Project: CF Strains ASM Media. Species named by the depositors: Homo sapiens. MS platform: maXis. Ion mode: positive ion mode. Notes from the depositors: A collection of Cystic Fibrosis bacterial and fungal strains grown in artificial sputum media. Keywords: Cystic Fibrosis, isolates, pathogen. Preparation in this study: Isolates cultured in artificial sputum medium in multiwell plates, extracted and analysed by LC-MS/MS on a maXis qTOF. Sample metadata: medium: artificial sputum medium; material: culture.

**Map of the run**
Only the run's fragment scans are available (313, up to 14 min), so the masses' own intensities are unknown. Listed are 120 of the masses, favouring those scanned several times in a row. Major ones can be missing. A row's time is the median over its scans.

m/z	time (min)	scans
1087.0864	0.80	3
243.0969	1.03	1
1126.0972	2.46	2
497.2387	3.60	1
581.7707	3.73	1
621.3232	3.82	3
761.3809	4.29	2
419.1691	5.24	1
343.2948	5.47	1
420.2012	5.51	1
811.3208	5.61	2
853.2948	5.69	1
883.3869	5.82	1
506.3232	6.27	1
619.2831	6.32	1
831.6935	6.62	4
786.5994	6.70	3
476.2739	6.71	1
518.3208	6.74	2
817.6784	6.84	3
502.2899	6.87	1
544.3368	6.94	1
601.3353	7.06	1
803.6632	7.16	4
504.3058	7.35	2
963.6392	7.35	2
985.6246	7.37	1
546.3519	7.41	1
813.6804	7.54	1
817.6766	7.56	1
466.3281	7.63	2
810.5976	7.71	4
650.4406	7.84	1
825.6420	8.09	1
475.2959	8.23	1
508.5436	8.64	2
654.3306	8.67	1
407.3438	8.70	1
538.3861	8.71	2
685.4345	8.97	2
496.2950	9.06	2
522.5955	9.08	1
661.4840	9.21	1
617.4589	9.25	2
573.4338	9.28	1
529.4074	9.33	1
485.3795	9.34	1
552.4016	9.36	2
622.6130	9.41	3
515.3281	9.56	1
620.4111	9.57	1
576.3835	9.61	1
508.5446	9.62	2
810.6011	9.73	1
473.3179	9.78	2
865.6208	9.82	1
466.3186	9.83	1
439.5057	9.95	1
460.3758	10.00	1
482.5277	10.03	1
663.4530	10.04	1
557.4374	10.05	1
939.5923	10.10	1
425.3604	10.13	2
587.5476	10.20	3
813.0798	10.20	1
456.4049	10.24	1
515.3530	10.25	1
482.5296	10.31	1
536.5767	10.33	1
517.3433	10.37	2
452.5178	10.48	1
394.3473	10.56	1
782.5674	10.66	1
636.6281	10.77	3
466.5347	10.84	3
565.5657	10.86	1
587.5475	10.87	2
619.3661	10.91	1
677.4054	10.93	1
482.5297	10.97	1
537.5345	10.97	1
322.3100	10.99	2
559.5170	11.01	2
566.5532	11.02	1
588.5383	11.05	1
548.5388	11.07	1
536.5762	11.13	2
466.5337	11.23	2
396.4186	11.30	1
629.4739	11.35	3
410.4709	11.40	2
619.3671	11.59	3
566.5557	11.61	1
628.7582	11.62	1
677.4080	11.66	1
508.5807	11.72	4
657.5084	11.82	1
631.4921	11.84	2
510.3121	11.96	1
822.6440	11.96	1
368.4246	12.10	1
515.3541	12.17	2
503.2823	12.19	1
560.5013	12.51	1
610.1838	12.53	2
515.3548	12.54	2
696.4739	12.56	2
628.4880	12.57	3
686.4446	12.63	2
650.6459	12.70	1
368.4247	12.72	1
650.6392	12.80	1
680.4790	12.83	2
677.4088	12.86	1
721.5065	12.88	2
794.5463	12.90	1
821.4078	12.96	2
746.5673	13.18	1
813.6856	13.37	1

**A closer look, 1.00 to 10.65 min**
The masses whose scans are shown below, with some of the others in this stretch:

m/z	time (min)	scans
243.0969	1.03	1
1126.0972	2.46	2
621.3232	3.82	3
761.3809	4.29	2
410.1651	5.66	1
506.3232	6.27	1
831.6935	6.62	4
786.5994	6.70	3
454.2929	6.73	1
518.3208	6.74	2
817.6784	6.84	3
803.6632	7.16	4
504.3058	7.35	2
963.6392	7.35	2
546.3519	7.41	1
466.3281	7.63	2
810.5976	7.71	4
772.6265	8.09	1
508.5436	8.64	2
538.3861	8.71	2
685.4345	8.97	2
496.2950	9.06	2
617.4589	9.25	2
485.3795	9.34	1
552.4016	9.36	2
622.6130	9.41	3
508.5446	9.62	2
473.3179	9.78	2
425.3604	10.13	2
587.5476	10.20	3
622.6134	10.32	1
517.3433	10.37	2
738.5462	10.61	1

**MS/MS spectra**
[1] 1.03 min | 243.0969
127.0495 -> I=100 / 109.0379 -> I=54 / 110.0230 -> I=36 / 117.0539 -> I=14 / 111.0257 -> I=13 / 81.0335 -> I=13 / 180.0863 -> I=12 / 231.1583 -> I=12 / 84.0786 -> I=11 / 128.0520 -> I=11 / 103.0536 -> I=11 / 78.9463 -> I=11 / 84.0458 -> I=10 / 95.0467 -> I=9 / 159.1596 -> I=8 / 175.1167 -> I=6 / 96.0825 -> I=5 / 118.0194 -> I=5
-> [M+H]+ of C10H14N2O5; probably 5-Methyl-3-deoxyuridine, Cc1cn(C2OC(CO)CC2O)c(=O)[nH]c1=O or a near isomer. Class: Pyrimidine nucleosides.
Assigned peaks:
  81.0335 C5H5O+
  84.0458 C4H6NO+
  103.0536 C8H7+
  110.0230 C5H4NO2+
  117.0539 C5H9O3+
  127.0495 C5H7N2O2+

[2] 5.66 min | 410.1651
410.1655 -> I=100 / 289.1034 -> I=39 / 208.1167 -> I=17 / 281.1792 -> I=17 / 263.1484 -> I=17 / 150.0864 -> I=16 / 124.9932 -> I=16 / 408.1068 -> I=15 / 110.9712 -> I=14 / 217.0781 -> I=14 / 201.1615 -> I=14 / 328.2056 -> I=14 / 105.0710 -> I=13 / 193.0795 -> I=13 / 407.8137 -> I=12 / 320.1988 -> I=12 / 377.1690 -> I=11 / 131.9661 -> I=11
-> Low-mass fragments fit 105.0710 C8H9+. No formula scored well. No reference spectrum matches.

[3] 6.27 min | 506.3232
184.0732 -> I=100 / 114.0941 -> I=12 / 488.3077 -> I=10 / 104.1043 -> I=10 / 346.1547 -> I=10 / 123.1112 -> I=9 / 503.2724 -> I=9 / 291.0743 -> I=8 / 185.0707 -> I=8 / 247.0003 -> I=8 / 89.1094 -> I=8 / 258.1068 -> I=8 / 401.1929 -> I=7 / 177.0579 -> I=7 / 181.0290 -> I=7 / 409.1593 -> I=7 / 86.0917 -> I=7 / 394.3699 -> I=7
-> C25H49NO7P+; most likely C25H48NO7P as [M+H]+. No structure assigned. Class: Glycerophospholipids.
Assigned peaks:
  184.0732 C5H15NO4P+

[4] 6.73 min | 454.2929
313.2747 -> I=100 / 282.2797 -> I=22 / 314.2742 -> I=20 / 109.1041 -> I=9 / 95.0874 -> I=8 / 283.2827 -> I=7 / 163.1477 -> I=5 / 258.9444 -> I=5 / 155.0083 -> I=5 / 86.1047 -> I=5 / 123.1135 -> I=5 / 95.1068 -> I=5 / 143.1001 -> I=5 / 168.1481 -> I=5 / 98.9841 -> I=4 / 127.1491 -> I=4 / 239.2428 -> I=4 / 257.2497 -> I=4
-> lysophosphatidylethanolamine; LPE 16:0; C21H44NO7P; [M+H]+. Branching and the place of the chain on the backbone are not determined.
Assigned peaks:
  98.9841 H4O4P+
  127.1491 C9H19+
  163.1477 C12H19+
  257.2497 C16H33O2+
  282.2797 C18H36NO+
  313.2747 C19H37O3+

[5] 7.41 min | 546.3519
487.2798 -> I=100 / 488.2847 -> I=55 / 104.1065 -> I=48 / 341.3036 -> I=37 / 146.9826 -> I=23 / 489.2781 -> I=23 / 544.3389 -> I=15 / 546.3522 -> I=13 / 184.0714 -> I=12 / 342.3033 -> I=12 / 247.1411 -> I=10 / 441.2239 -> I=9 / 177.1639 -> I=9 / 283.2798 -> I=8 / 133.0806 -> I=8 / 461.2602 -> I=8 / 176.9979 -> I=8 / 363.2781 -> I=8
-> [M+Na]+ of LPC 18:0, C26H54NO7P.
Assigned peaks:
  104.1065 C5H14NO+
  146.9826 C2H5NaO4P+
  177.1639 C13H21+
  341.3036 C21H41O3+
  461.2602 C21H43NaO7P+
  487.2798 C23H45NaO7P+
  546.3522 C26H54NNaO7P+ (precursor)

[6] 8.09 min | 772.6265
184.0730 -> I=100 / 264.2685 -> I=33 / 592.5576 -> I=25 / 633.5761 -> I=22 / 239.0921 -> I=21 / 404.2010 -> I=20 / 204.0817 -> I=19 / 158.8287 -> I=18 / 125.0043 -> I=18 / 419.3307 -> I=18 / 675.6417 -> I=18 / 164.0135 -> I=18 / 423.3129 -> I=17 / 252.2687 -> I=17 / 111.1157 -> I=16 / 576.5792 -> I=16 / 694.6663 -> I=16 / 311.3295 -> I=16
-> Level 3: PC O-36:2 | C44H86NO7P | [M+H]+. Sum composition; the individual chains are not resolved.
Assigned peaks:
  111.1157 C8H15+
  184.0730 C5H15NO4P+
  204.0817 C15H10N+
  252.2687 C17H34N+
  264.2685 C18H34N+
  311.3295 C21H43O+

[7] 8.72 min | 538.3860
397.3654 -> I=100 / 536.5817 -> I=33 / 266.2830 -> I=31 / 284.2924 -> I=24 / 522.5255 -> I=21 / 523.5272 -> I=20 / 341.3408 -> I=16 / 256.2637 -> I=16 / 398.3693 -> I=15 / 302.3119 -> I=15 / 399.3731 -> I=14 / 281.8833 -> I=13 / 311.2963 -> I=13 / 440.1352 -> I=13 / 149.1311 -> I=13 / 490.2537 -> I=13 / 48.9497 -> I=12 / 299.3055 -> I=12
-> Lipid: LPE 22:0 (C27H56NO7P, [M+H]+).
Assigned peaks:
  256.2637 C16H34NO+
  266.2830 C18H36N+
  284.2924 C18H38NO+
  311.2963 C20H39O2+
  341.3408 C22H45O2+
  397.3654 C25H49O3+

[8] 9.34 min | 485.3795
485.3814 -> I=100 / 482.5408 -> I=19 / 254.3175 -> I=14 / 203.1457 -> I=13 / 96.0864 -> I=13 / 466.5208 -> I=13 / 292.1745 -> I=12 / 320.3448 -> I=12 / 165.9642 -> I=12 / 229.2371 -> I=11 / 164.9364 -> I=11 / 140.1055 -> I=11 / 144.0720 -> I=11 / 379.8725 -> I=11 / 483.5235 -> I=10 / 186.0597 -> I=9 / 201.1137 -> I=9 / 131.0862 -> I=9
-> Low-mass fragments fit 131.0862 C10H11+. No formula scored well. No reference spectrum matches.

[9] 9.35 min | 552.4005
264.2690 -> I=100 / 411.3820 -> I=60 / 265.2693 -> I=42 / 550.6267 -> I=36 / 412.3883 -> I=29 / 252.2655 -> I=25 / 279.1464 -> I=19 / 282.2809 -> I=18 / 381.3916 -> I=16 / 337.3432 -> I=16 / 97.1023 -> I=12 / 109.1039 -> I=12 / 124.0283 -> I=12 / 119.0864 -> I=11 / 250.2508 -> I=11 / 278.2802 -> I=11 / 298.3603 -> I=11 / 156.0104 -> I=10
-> [M+H]+ of LPE 23:0, C28H58NO7P (rule-based lipid annotation).
Assigned peaks:
  97.1023 C7H13+
  119.0864 C9H11+
  250.2508 C17H32N+
  264.2690 C18H34N+
  282.2809 C18H36NO+
  411.3820 C26H51O3+

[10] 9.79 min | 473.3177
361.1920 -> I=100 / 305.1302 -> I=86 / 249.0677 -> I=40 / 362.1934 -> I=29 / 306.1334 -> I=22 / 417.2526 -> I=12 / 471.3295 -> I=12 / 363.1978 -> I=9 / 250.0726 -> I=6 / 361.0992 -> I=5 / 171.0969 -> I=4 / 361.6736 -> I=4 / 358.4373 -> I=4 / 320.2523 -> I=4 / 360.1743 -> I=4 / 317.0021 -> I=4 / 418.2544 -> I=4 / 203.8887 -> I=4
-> C29H46O3P+; most likely C29H45O3P as [M+H]+. No structure assigned. Class: Benzene and substituted derivatives.
Assigned peaks:
  249.0677 C13H14O3P+
  305.1302 C17H22O3P+
  361.1920 C21H30O3P+
  417.2526 C25H38O3P+
Chance of each structure for C29H45O3P [M+H]+:
  CC(C)(C)c1ccc(OP(C)(=O)Oc2ccc(C(C)(C)C)cc2C(C)(C)C)c(C(C)(C)C)c1 (0.25)
  bis(2,4-ditert-butylphenyl) methyl phosphite, COP(Oc1ccc(C(C)(C)C)cc1C(C)(C)C)Oc1ccc(C(C)(C)C)cc1C(C)(C)C (0.14)
  Cc1cc(C(C)(C)C)c(OP(O)Oc2ccc(C(C)(C)C)cc2C(C)(C)C)c(C(C)(C)C)c1 (0.11)
  none of these (0.50)

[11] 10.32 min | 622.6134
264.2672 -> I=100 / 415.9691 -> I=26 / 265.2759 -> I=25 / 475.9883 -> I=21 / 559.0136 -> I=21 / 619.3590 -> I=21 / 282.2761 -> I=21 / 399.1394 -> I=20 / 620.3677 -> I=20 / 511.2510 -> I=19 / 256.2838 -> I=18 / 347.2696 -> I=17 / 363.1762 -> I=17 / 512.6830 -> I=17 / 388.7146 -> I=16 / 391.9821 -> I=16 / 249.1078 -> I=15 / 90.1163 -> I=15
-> Level 3: Cer 18:1;O2/22:0 | C40H79NO3 | [M+H]+. Double-bond positions are not determined.
Assigned peaks:
  264.2672 C18H34N+

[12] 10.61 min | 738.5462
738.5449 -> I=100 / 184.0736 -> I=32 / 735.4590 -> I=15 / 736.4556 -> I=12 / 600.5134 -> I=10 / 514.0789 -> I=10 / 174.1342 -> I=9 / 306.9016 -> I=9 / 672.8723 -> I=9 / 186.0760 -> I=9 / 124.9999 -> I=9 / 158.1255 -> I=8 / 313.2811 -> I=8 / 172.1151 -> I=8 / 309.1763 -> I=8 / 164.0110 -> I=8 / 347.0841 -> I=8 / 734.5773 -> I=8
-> ether phosphatidylcholine; PC O-34:5; C42H76NO7P; [M+H]+.
Assigned peaks:
  124.9999 C2H6O4P+
  164.0110 C4H7NO4P+
  184.0736 C5H15NO4P+
  600.5134 C35H71NO4P+
  738.5449 C42H77NO7P+ (precursor)

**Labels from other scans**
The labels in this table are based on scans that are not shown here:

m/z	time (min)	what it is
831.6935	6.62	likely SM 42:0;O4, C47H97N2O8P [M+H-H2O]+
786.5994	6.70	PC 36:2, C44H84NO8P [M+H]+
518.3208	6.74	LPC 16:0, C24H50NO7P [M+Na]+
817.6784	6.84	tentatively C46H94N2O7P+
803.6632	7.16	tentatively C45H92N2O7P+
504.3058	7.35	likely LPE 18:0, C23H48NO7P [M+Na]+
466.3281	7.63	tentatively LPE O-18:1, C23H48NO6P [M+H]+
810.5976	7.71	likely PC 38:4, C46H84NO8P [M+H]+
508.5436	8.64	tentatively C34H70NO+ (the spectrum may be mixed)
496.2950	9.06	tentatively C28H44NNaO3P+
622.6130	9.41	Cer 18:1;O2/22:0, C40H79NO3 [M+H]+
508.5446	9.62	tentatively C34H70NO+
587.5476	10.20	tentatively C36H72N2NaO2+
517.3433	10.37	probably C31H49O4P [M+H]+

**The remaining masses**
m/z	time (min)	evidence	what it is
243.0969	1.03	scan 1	likely 5-Methyl-3-deoxyuridine or an isomer, C10H14N2O5 [M+H]+
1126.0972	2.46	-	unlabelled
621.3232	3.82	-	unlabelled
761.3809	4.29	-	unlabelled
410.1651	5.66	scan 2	unlabelled
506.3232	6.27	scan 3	probably C25H48NO7P [M+H]+
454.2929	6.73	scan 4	LPE 16:0, C21H44NO7P [M+H]+
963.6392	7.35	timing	probably [2M+H]+ of the molecule that gives 504.3058 (likely LPE 18:0)
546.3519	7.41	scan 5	LPC 18:0, C26H54NO7P [M+Na]+
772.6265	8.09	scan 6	PC O-36:2, C44H86NO7P [M+H]+
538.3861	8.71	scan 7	LPE 22:0, C27H56NO7P [M+H]+
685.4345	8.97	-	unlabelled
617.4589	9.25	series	likely a PEG-type polymer or detergent, one of a series 44.026 Da apart in neutral mass
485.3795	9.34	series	likely a PEG-type polymer or detergent, one of a series 44.026 Da apart in neutral mass
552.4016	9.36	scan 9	LPE 23:0, C28H58NO7P [M+H]+
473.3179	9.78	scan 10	probably C29H45O3P [M+H]+
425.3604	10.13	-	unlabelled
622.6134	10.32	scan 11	Cer 18:1;O2/22:0, C40H79NO3 [M+H]+
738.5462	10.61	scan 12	PC O-34:5, C42H76NO7P [M+H]+

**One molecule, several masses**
- At 7.35 min, 2 masses probably come from one molecule, likely LPE 18:0 (C23H48NO7P): 504.3058 [M+Na]+ and 963.6392 [2M+H]+.